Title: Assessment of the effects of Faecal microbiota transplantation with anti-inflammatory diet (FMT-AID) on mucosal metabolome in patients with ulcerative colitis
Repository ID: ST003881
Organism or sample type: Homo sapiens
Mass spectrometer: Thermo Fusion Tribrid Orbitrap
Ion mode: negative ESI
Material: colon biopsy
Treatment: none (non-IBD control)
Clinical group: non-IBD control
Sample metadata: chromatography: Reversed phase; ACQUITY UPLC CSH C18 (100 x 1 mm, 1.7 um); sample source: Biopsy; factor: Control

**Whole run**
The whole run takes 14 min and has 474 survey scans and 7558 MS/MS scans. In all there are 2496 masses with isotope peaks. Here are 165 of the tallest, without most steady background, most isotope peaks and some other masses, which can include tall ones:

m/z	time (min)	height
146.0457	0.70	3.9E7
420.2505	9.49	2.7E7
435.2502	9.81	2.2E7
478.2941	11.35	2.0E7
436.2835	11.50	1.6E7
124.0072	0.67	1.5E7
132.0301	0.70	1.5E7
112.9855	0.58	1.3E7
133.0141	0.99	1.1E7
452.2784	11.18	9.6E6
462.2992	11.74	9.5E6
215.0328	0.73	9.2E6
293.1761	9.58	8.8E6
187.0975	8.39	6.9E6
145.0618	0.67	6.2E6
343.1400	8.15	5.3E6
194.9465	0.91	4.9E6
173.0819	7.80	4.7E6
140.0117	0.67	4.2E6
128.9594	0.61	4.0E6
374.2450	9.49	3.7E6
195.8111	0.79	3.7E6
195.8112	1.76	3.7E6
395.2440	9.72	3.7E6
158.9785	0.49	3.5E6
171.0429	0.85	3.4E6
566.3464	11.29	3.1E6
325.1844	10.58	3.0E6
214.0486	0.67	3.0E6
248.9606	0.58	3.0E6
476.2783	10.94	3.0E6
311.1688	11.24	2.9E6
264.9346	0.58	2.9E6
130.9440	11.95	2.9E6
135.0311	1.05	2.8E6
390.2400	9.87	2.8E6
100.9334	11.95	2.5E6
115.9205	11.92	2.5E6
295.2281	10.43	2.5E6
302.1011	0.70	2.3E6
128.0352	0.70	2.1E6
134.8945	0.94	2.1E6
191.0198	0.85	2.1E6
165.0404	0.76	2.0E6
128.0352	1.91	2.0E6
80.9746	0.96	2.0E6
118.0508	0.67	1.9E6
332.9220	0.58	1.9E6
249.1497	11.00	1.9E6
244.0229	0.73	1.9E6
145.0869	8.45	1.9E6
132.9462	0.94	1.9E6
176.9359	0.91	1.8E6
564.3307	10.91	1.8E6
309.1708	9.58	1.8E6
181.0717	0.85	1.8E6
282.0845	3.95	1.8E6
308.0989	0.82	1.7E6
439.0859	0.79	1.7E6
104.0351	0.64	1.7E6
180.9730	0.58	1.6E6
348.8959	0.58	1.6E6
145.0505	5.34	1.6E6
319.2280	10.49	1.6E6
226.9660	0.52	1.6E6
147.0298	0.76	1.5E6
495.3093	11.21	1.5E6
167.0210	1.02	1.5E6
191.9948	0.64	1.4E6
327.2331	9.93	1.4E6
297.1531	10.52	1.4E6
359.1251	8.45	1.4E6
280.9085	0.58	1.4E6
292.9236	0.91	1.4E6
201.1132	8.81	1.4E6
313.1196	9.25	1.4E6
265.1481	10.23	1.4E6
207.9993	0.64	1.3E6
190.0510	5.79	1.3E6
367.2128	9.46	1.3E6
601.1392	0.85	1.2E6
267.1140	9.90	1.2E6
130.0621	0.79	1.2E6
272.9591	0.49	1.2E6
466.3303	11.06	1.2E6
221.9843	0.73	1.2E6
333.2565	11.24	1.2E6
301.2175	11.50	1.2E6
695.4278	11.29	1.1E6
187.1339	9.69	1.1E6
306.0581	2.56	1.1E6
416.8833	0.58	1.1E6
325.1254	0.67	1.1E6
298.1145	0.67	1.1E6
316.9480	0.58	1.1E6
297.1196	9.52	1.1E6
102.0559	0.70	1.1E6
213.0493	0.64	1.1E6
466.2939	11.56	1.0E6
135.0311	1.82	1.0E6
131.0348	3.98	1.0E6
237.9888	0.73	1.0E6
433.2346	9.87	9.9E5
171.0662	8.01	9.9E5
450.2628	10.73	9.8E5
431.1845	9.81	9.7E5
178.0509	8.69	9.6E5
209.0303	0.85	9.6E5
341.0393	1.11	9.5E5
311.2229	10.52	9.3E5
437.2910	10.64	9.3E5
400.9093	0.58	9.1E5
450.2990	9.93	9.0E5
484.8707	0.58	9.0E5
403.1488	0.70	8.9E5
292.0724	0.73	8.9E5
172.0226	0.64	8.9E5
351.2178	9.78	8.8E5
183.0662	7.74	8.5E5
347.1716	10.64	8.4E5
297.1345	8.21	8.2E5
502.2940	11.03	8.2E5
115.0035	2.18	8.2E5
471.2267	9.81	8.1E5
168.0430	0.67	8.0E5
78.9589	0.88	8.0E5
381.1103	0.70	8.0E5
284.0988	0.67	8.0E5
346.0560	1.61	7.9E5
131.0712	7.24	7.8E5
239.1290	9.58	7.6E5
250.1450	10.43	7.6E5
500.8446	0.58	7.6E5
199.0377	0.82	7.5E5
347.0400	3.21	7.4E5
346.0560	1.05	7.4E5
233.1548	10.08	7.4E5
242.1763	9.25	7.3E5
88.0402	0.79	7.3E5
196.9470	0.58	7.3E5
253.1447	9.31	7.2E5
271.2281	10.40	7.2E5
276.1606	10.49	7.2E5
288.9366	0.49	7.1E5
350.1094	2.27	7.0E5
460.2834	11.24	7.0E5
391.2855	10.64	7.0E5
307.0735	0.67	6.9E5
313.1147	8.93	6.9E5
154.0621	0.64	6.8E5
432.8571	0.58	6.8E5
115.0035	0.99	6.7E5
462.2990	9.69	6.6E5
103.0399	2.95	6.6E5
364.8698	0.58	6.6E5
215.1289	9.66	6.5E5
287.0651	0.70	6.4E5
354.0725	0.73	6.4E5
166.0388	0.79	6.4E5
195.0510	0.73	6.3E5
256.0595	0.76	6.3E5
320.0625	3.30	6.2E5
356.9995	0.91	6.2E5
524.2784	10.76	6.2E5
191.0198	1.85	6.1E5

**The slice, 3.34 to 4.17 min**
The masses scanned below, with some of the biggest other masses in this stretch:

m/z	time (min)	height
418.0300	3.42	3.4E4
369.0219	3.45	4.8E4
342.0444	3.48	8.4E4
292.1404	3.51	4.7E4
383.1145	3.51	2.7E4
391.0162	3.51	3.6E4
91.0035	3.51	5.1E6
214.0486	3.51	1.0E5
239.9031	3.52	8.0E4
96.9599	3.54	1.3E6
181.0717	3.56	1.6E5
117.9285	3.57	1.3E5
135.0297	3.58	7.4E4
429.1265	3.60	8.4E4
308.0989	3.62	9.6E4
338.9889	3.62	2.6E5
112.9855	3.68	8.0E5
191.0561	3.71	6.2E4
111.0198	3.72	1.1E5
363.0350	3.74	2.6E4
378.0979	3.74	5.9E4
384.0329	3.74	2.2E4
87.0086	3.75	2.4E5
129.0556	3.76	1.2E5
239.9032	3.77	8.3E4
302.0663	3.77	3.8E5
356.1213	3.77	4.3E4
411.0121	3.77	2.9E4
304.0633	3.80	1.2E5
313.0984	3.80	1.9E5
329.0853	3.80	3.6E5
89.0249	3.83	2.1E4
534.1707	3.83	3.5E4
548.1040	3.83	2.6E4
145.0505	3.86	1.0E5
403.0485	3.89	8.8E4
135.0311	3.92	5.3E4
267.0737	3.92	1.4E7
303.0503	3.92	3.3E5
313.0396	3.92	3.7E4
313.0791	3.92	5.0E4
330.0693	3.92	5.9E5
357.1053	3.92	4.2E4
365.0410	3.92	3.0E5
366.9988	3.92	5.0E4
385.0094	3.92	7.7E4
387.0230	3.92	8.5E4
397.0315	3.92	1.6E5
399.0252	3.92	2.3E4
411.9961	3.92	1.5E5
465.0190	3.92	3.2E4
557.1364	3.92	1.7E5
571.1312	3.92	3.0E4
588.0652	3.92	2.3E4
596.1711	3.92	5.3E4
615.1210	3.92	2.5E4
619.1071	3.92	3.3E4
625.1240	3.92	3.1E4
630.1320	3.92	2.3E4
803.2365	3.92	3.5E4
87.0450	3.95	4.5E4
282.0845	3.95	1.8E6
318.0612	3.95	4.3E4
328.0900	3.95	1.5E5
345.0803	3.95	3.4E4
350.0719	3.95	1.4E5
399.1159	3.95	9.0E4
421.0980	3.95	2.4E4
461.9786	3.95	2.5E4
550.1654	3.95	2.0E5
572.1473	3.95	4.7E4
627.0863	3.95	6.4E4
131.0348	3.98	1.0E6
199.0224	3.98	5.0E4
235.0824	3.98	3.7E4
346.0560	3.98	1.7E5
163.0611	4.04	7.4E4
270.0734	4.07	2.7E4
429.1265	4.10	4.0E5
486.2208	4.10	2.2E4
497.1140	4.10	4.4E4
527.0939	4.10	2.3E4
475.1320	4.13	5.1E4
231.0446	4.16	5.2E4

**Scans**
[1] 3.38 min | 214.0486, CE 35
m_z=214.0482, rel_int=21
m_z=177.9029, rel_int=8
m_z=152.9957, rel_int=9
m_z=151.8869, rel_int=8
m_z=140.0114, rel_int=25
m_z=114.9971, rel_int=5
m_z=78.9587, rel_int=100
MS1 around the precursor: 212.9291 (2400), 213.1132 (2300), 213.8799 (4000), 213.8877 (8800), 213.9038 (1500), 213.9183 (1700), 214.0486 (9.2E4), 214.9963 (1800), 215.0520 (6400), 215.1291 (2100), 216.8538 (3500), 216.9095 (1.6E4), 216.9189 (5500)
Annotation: Ion formula C5H13NO6P-; adduct and structure open. (p = 1.00). Likely class: Glycerophospholipids.
Annotated peaks:
78.9587: O3P- (C5H13NO3 lost)
140.0114: C2H7NO4P- (C3H6O2 lost)
152.9957: C3H6O5P- (C2H7NO lost)
214.0482: precursor

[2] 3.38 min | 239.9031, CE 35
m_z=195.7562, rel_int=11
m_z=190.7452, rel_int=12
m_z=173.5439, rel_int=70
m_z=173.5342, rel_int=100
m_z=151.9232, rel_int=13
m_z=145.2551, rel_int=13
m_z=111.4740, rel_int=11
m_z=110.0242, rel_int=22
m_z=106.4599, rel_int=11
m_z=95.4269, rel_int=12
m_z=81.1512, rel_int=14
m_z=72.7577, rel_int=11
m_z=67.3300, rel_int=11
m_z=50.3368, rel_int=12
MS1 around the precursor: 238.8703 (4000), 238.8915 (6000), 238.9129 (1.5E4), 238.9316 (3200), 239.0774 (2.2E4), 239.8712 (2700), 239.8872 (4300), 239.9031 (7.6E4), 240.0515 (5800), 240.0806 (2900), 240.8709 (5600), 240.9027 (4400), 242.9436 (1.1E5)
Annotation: Reads as inorganic or metal-containing ion. This scan alone may not settle the call. (p = 0.78)

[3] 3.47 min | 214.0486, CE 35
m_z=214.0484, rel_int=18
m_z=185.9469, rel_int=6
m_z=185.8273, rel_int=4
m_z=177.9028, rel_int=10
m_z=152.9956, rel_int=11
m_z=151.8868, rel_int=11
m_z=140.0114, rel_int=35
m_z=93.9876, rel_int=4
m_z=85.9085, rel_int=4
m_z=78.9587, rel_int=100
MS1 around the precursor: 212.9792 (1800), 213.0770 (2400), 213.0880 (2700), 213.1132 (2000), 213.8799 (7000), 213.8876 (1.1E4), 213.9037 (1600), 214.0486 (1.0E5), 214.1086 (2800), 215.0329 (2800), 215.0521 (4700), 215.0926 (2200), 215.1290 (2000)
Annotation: Ion formula C5H13NO6P-; adduct and structure open. (p = 1.00). Likely class: Glycerophospholipids.
Annotated peaks:
78.9587: O3P- (C5H13NO3 lost)
140.0114: C2H7NO4P- (C3H6O2 lost)
152.9956: C3H6O5P- (C2H7NO lost)
214.0484: precursor

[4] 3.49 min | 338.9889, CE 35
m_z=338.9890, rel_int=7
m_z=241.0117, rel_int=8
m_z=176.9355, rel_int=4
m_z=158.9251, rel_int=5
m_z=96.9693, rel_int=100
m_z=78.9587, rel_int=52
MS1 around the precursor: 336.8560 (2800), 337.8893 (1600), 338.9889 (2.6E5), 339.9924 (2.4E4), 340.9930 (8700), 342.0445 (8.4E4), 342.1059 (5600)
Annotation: Ion C6H13O12P2-, likely [M-H]- of C6H14O12P2; structure open. (p = 0.99). Likely class: Organooxygen compounds.
Annotated peaks:
78.9587: O3P-
96.9693: H2O4P-
241.0117: C6H10O8P- (H3PO4 lost)
338.9890: precursor

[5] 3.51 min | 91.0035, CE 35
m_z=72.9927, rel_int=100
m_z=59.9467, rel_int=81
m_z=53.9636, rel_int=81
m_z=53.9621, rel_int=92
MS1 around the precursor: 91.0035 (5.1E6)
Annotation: Reads as inorganic or metal-containing ion. (p = 0.65)

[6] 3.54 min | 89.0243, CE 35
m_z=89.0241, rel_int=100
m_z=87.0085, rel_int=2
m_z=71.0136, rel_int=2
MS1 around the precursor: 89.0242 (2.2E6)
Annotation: [M-H]- of C3H6O3; best candidate, uncertain: Lactic acid, CC(O)C(=O)O. This scan alone may not settle the call. (p = 0.67).
Chance of each structure for C3H6O3 [M-H]-:
Lactic acid, CC(O)C(=O)O 67%
Dihydroxyacetone, O=C(CO)CO 7%
something else 26%
Annotated peaks:
71.0136: C3H3O2- (H2O lost)
89.0241: precursor

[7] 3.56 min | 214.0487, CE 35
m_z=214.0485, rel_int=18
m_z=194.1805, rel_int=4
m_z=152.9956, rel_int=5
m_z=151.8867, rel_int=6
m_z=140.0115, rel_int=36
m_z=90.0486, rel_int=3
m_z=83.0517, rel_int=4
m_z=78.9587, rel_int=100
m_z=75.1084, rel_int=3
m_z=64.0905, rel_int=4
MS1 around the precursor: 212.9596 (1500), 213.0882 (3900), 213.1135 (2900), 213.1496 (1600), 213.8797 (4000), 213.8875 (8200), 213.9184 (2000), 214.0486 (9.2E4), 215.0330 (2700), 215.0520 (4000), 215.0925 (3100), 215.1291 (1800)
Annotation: Ion formula C5H13NO6P-; adduct and structure open. (p = 1.00). Likely class: Glycerophospholipids.
Annotated peaks:
78.9587: O3P- (C5H13NO3 lost)
140.0115: C2H7NO4P- (C3H6O2 lost)
152.9956: C3H6O5P- (C2H7NO lost)
214.0485: precursor

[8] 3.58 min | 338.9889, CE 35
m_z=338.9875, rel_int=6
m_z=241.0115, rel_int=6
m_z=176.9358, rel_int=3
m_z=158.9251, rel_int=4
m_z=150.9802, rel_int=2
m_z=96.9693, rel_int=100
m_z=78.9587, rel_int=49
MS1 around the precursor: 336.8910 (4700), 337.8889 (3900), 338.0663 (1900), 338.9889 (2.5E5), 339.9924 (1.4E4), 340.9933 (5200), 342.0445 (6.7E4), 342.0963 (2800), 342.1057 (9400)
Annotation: Ion C6H13O12P2-, likely [M-H]- of C6H14O12P2; structure open. (p = 0.99). Likely class: Organooxygen compounds.
Annotated peaks:
78.9587: O3P-
96.9693: H2O4P-
241.0115: C6H10O8P- (H3PO4 lost)
338.9875: precursor

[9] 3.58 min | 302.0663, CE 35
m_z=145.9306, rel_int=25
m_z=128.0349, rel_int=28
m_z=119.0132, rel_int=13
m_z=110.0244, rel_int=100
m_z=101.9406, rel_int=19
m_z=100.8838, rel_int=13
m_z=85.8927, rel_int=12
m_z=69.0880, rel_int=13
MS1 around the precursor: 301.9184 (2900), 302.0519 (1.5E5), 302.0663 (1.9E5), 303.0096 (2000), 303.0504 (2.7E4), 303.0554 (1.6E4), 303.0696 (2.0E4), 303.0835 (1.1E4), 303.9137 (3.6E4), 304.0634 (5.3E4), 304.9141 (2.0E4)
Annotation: Tentative composition C10H13ClN5O4-. Another ion of the same compound would help confirm this. (p = 0.51).
Annotated peaks:
110.0244: C5H4NO2- (C5H9ClN4O2 lost)
128.0349: C5H6NO3- (C5H7ClN4O lost)

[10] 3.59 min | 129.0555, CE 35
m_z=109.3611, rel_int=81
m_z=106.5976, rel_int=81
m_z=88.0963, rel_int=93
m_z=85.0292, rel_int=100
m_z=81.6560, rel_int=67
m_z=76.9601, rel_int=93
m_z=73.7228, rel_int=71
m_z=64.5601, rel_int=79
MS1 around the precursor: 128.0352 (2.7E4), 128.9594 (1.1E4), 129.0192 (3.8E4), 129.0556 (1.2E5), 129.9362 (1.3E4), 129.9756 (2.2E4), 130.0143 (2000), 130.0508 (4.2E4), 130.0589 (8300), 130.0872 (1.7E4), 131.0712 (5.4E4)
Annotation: Tentative composition C6H9O3-. Much of the strong signal is not assigned to this ion.

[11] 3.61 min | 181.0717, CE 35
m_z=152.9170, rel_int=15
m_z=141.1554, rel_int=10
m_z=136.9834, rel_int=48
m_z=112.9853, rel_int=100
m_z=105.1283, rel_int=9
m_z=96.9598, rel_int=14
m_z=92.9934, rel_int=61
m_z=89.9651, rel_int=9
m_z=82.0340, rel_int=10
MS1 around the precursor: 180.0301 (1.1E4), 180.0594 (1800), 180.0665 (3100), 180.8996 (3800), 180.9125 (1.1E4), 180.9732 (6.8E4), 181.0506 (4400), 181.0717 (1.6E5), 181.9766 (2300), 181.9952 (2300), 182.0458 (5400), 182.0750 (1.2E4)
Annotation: Tentative composition C6H13O6-. Much of the strong signal is not assigned to this ion.

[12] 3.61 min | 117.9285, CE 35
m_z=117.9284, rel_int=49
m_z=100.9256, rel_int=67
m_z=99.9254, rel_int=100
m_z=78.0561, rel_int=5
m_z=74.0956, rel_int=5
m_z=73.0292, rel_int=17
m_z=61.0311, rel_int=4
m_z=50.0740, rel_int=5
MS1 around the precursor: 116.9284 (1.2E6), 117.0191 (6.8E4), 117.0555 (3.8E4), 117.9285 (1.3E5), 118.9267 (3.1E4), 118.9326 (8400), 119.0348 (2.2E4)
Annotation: Reads as inorganic or metal-containing ion. (p = 0.80)

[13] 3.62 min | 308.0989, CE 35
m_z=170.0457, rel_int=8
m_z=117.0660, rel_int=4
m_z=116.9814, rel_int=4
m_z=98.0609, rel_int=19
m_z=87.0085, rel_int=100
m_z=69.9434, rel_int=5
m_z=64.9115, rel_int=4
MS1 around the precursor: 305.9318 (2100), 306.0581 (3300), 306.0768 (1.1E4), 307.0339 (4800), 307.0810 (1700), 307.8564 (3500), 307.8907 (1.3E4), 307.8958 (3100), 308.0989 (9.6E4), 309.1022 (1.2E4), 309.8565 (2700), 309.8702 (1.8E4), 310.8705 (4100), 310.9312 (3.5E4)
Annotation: [M-H]- of C11H19NO9; best candidate, uncertain: N-acetylneuraminate, CC(=O)NC1C(O)CC(O)(C(=O)O)OC1C(O)C(O)CO. (p = 0.52). Likely class: Organooxygen compounds.
Chance of each structure for C11H19NO9 [M-H]-:
N-acetylneuraminate, CC(=O)NC1C(O)CC(O)(C(=O)O)OC1C(O)C(O)CO 52%
Aceneuramic acid, CC(=O)NC(C(O)CC(=O)C(=O)O)C(O)C(O)C(O)CO 8%
something else 40%
Annotated peaks:
87.0085: C3H3O3-
98.0609: C5H8NO-
170.0457: C7H8NO4- (C4H10O5 lost)

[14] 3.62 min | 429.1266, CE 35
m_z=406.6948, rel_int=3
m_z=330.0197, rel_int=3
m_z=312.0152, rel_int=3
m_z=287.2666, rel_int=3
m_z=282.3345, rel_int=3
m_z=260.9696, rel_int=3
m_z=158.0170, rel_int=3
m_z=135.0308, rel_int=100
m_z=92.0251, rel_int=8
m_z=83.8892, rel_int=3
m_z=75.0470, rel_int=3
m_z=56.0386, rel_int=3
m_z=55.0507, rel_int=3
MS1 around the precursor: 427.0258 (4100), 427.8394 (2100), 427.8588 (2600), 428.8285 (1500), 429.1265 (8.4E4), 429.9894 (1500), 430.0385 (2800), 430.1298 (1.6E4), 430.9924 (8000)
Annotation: Ion C16H21N4O10-, likely [M-H]- of C16H22N4O10; structure open. (p = 0.70).
Chance of each structure for C16H22N4O10 [M-H]-:
O=c1[nH]cnc2c1ncn2C1OC(CO)C(OC2OC(CO)C(O)C(O)C2O)C1O 11%
something else 89%
Annotated peaks:
92.0251: C4H2N3-
135.0308: C5H3N4O-

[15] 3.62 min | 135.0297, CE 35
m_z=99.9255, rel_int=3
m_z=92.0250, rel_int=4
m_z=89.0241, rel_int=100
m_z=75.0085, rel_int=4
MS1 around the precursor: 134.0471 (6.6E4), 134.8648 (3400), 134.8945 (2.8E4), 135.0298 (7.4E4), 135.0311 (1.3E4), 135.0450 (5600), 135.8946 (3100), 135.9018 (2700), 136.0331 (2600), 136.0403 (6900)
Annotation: Ion formula C4H7O5-; adduct and structure open. (p = 1.00).
Annotated peaks:
75.0085: C2H3O3- (C2H4O2 lost)
89.0241: C3H5O3- (CH2O2 lost)

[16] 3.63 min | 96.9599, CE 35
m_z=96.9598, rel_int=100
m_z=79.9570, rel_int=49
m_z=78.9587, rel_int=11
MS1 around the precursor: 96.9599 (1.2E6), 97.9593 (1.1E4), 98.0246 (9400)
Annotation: Ion formula HO4S-; adduct and structure open. Possibly formed in the source. (p = 0.92)

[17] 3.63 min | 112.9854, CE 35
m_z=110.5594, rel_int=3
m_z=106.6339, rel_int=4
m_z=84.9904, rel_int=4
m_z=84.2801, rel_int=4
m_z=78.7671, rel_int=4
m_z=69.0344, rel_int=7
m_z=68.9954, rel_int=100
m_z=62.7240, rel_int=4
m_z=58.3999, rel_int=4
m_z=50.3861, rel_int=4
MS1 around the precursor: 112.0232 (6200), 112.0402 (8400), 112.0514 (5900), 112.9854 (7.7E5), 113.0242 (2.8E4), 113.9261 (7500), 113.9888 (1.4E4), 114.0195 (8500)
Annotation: Likely Trifluoroacetic acid, O=C(O)C(F)(F)F (C2HF3O2, [M-H]-). (p = 0.81). Likely class: Carboxylic acids and derivatives.
Chance of each structure for C2HF3O2 [M-H]-:
Trifluoroacetic acid, O=C(O)C(F)(F)F 81%
something else 19%
Annotated peaks:
68.9954: CF3- (CO2 lost)
84.9904: CF3O- (CO lost)

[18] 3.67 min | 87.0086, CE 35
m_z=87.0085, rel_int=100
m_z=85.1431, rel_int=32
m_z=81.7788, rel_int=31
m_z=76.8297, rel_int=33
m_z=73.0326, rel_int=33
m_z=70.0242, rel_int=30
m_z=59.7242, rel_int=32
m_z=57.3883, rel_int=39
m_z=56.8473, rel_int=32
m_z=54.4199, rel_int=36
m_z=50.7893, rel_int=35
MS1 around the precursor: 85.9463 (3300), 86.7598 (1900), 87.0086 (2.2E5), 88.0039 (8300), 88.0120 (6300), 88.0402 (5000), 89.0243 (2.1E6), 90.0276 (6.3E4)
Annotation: Ion formula C3H3O3-; adduct and structure open. Possibly formed in the source. Much of the strong signal is not assigned to this ion.

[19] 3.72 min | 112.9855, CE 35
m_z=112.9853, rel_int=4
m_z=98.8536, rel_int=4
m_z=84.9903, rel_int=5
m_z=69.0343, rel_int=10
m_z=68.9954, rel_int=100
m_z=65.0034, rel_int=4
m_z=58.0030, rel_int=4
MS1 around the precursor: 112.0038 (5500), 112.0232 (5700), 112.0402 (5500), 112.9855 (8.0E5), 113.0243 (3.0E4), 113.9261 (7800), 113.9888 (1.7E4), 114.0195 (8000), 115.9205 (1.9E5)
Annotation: Likely Trifluoroacetic acid, O=C(O)C(F)(F)F (C2HF3O2, [M-H]-). (p = 0.81). Likely class: Carboxylic acids and derivatives.
Chance of each structure for C2HF3O2 [M-H]-:
Trifluoroacetic acid, O=C(O)C(F)(F)F 81%
something else 19%
Annotated peaks:
68.9954: CF3- (CO2 lost)
84.9903: CF3O- (CO lost)
112.9853: precursor

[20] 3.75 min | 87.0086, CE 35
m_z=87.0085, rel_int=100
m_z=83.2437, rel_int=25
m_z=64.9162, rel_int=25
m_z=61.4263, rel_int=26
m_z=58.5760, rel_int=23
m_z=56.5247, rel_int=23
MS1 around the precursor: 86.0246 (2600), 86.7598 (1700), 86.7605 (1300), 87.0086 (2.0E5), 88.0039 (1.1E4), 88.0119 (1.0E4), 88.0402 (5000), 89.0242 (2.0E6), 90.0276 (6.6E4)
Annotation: Ion formula C3H3O3-; adduct and structure open. Possibly formed in the source.

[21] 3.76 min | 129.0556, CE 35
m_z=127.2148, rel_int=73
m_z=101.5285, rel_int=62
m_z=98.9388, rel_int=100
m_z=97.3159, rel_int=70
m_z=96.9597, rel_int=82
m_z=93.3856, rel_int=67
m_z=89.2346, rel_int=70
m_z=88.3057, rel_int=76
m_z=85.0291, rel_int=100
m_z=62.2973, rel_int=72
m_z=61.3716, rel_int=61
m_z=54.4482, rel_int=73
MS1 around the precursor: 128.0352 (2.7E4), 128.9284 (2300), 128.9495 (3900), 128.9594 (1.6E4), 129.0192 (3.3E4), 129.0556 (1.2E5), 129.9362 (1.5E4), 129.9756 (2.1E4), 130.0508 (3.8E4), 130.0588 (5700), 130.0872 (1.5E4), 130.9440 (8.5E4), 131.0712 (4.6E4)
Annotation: Tentative composition C6H9O3-. Much of the strong signal is not assigned to this ion.

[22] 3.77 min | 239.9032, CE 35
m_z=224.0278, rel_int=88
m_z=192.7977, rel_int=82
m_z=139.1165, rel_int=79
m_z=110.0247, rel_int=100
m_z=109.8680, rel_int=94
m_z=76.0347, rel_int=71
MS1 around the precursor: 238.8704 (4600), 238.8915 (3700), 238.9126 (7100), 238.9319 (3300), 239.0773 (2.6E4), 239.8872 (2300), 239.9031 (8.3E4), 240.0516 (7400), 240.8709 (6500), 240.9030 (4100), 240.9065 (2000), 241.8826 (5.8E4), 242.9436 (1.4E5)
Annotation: Reads as inorganic or metal-containing ion. This scan alone may not settle the call. (p = 0.78)

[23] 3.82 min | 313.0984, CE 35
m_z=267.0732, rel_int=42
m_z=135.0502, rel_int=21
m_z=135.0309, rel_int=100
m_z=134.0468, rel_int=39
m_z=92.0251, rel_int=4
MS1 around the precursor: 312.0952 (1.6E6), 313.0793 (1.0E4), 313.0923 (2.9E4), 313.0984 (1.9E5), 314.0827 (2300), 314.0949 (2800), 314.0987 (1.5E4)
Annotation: Ion C11H14N5O6-, likely [M-H]- of C11H15N5O6; structure open. The selected precursor is its M+1 isotope peak. (p = 0.87)

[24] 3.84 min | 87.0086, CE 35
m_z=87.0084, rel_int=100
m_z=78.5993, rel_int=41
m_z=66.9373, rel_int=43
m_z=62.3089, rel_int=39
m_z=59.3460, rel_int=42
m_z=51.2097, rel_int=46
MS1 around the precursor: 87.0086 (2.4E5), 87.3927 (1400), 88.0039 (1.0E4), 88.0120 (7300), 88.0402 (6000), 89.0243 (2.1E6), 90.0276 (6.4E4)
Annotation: Ion formula C3H3O3-; adduct and structure open. Possibly formed in the source. Much of the strong signal is not assigned to this ion.

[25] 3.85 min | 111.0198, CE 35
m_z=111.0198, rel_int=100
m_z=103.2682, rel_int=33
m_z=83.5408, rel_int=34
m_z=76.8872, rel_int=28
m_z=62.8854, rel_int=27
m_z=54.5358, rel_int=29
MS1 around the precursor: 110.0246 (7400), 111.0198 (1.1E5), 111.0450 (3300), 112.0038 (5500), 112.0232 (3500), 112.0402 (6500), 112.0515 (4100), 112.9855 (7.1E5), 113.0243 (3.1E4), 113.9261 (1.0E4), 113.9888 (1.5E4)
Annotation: Tentative composition C4H3N2O2-. Possibly formed in the source. Much of the strong signal is not assigned to this ion.

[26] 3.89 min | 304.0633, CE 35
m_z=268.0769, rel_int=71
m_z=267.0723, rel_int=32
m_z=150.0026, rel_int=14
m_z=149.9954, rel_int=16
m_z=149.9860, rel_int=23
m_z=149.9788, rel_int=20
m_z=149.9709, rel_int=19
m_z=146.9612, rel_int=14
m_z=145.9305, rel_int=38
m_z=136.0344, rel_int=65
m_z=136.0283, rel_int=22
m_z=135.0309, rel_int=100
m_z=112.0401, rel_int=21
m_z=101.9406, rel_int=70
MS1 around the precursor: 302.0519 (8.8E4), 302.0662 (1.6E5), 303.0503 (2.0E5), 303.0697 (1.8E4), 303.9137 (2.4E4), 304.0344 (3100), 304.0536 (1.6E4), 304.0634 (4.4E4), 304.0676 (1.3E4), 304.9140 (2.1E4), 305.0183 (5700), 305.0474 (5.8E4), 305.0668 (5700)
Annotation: Reads as inorganic or metal-containing ion. This scan alone may not settle the call. (p = 0.78) The spectrum may be mixed.

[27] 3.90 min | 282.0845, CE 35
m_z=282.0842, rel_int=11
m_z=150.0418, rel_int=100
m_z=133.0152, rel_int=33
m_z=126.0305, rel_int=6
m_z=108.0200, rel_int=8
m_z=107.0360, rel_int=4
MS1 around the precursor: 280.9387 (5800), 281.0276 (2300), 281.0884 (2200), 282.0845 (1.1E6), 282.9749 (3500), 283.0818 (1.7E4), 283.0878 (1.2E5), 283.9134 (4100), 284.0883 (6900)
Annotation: [M-H]- of Guanosine (C10H13N5O5); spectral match. N=c1nc(O)c2ncn(C3OC(CO)C(O)C3O)c2[nH]1. Belongs to Nucleosides, nucleotides, and analogues > Purine nucleosides.
Annotated peaks:
107.0360: C4H3N4- (C6H9NO5 lost)
108.0200: C4H2N3O- (C6H10N2O4 lost)
126.0305: C4H4N3O2- (C6H8N2O3 lost)
150.0418: C5H4N5O- (C5H8O4 lost)
282.0842: precursor

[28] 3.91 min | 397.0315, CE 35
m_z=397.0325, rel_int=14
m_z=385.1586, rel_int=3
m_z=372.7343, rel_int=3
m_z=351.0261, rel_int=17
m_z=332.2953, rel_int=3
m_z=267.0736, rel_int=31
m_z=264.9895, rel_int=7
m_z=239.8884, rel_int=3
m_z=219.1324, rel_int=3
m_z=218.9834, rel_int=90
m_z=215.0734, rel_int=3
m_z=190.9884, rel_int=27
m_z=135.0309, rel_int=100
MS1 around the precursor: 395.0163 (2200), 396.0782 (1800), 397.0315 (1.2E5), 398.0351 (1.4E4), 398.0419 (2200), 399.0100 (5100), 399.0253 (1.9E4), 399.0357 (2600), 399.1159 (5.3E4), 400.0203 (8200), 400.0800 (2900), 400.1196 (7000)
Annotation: Neutral losses: CH2O2 to 351.0261.

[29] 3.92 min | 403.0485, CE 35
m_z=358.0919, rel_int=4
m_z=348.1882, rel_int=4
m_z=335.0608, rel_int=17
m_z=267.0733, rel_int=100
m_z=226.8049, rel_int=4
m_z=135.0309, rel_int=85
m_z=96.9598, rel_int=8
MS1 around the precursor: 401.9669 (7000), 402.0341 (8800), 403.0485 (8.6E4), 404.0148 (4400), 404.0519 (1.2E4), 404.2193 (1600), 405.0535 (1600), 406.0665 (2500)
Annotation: Tentative formulas, best first: C13H16N4O7PS-, score 0.17.

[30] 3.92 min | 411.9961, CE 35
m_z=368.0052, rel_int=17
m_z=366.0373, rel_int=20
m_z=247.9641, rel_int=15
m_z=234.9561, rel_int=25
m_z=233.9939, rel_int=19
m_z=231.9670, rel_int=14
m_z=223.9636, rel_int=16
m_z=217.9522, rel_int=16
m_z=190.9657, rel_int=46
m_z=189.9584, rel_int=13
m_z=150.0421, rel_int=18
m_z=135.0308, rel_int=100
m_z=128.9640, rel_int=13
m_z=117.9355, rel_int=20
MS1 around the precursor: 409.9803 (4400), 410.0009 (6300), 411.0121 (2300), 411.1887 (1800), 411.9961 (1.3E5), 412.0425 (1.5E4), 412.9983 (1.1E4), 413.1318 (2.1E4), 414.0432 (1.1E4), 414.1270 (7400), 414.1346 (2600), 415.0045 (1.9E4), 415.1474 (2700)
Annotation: Neutral losses: CO2 to 368.0052.

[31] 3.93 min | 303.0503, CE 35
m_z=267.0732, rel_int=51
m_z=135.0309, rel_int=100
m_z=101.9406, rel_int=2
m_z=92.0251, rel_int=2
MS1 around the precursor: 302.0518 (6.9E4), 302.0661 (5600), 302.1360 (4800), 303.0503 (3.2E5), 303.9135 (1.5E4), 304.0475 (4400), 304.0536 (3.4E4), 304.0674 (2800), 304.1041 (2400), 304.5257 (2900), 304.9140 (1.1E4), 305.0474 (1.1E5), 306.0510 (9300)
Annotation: Likely Inosine, O=c1nc[nH]c2c1ncn2C1OC(CO)C(O)C1O (C10H12N4O5, [M+Cl]-). (p = 0.78).
Chance of each structure for C10H12N4O5 [M+Cl]-:
Inosine, O=c1nc[nH]c2c1ncn2C1OC(CO)C(O)C1O 78%
something else 22%
Annotated peaks:
135.0309: C5H3N4O- (C5H9ClO4 lost)
267.0732: C10H11N4O5- (HCl lost)

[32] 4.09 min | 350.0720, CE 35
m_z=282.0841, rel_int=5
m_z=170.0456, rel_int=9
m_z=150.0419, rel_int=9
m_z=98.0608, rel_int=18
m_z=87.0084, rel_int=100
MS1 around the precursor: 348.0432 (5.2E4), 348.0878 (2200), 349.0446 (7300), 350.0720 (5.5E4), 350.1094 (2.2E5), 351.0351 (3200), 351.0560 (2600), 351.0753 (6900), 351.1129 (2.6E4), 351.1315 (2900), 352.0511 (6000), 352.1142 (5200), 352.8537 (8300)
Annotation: Appears at about the same time as scan 27, and together they fit one molecule, C10H13N5O5, as [M-H]- there and [M-H+HCOONa]- here. The ion is then C11H13N5NaO7-.
Annotated peaks:
87.0084: C3H3O3-
98.0608: C5H8NO-
150.0419: C5H4N5O-
170.0456: C7H8NO4- (C4H5N4NaO3 lost)
282.0841: C10H12N5O5- (CHNaO2 lost)

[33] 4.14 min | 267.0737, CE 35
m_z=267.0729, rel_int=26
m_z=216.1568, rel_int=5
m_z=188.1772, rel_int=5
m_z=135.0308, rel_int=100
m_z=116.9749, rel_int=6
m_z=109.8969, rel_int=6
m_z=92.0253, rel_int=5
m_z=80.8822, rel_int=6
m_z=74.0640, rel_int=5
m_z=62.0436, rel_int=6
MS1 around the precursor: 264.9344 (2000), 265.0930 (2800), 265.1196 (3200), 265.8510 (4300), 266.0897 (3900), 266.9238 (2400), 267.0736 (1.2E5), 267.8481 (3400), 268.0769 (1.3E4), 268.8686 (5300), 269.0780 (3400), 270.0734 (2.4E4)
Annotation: This mass peaks at the same time as that of scan 31, and the two masses fit one molecule, C10H12N4O5, as [M+Cl]- there and [M-H]- here. The ion is then C10H11N4O5-.
Annotated peaks:
92.0253: C4H2N3- (C6H9NO5 lost)
135.0308: C5H3N4O- (C5H8O4 lost)
267.0729: precursor

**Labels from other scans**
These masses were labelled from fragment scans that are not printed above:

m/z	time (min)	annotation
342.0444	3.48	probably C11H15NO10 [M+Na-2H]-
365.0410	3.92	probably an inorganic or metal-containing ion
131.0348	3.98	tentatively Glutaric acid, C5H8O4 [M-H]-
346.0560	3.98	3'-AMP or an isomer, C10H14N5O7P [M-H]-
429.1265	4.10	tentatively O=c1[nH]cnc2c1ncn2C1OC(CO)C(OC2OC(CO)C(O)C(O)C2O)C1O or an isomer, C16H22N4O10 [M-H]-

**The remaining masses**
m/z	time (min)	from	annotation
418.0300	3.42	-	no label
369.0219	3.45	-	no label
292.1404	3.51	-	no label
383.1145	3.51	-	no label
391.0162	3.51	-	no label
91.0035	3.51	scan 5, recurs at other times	probably an inorganic or metal-containing ion (perhaps background, or a peak's tail)
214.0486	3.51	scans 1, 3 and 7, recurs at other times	C5H13NO6P- (perhaps background, or a peak's tail)
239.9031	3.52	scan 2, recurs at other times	probably an inorganic or metal-containing ion (perhaps background, or a peak's tail)
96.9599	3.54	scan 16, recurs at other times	probably HO4S- (perhaps background, or a peak's tail)
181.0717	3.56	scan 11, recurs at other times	tentatively C6H13O6- (the spectrum may be mixed) (perhaps background, or a peak's tail)
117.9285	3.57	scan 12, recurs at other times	probably an inorganic or metal-containing ion (perhaps background, or a peak's tail)
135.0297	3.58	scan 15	C4H7O5-
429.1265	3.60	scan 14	probably C16H22N4O10 [M-H]-
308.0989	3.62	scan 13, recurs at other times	tentatively N-acetylneuraminate, C11H19NO9 [M-H]- (perhaps background, or a peak's tail)
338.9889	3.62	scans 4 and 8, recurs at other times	probably C6H14O12P2 [M-H]- (perhaps background, or a peak's tail)
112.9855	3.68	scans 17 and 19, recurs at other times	likely Trifluoroacetic acid, C2HF3O2 [M-H]-, usually a lab contaminant (perhaps background, or a peak's tail)
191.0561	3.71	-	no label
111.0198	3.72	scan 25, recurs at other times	tentatively C4H3N2O2- (the spectrum may be mixed) (perhaps background, or a peak's tail)
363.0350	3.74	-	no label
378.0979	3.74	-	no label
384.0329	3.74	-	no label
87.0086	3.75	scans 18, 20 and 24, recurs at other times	probably C3H3O3- (the spectrum may be mixed) (perhaps background, or a peak's tail)
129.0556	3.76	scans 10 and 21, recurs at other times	tentatively C6H9O3- (the spectrum may be mixed) (perhaps background, or a peak's tail)
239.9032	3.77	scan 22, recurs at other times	probably an inorganic or metal-containing ion (perhaps background, or a peak's tail)
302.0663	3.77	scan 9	tentatively C10H13ClN5O4-
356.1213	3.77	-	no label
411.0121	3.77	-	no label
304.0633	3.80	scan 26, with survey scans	probably an isotope peak of 302.0663
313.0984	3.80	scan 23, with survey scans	probably an isotope peak of 312.0952
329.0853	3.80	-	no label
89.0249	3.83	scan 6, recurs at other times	tentatively Lactic acid, C3H6O3 [M-H]- (perhaps background, or a peak's tail)
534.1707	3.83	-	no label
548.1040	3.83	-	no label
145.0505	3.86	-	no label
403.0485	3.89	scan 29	no label
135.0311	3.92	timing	probably an in-source fragment of the molecule that gives 303.0503 (likely Inosine)
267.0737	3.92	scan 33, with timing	probably [M-H]- of the molecule that gives 303.0503 (likely Inosine)
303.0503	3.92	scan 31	likely Inosine, C10H12N4O5 [M+Cl]-
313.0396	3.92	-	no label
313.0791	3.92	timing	probably [M+HCOO]- of the molecule that gives 303.0503 (likely Inosine)
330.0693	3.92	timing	probably [M+NO3]- of the molecule that gives 303.0503 (likely Inosine)
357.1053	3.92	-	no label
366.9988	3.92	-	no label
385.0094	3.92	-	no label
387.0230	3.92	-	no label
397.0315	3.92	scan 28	no label
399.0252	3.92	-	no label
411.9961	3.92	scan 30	no label
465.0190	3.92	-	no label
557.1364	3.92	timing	probably [2M+Na-2H]- of the molecule that gives 303.0503 (likely Inosine)
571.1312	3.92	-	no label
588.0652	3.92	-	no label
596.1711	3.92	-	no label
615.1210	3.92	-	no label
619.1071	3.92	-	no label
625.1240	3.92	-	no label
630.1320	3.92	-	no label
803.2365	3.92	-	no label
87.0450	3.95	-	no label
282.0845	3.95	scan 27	putatively Guanosine, C10H13N5O5 [M-H]-
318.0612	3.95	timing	probably [M+Cl]- of the molecule that gives 282.0845 (putatively Guanosine)
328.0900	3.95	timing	probably [M+HCOO]- of the molecule that gives 282.0845 (putatively Guanosine)
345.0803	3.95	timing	probably [M+NO3]- of the molecule that gives 282.0845 (putatively Guanosine)
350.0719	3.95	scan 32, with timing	probably [M-H+HCOONa]- of the molecule that gives 282.0845 (putatively Guanosine)
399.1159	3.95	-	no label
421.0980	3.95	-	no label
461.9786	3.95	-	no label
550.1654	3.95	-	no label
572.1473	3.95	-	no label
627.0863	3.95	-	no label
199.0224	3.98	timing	probably [M-H+HCOONa]- of the molecule that gives 131.0348 (tentatively Glutaric acid)
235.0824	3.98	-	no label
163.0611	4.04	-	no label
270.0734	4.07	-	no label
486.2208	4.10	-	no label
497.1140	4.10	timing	probably [M-H+HCOONa]- of the molecule that gives 429.1265 (C16H22N4O10)
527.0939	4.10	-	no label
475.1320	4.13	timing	probably [M+HCOO]- of the molecule that gives 429.1265 (C16H22N4O10)
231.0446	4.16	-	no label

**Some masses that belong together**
- At 3.92 min, 6 masses probably come from one molecule, likely Inosine (C10H12N4O5): 303.0503 [M+Cl]-, 267.0737 [M-H]-, 313.0791 [M+HCOO]-, 330.0693 [M+NO3]-, 557.1364 [2M+Na-2H]- and 135.0311 fragment.
- At 3.95 min, 5 masses probably come from one molecule, putatively Guanosine (C10H13N5O5): 282.0845 [M-H]-, 328.0900 [M+HCOO]-, 318.0612 [M+Cl]-, 345.0803 [M+NO3]- and 350.0719 [M-H+HCOONa]-.
- At 3.98 min, 2 masses probably come from one molecule, tentatively Glutaric acid (C5H8O4): 131.0348 [M-H]- and 199.0224 [M-H+HCOONa]-.
- At 4.10 min, 3 masses probably come from one molecule, tentatively O=c1[nH]cnc2c1ncn2C1OC(CO)C(OC2OC(CO)C(O)C(O)C2O)C1O or an isomer (C16H22N4O10): 429.1265 [M-H]-, 475.1320 [M+HCOO]- and 497.1140 [M-H+HCOONa]-.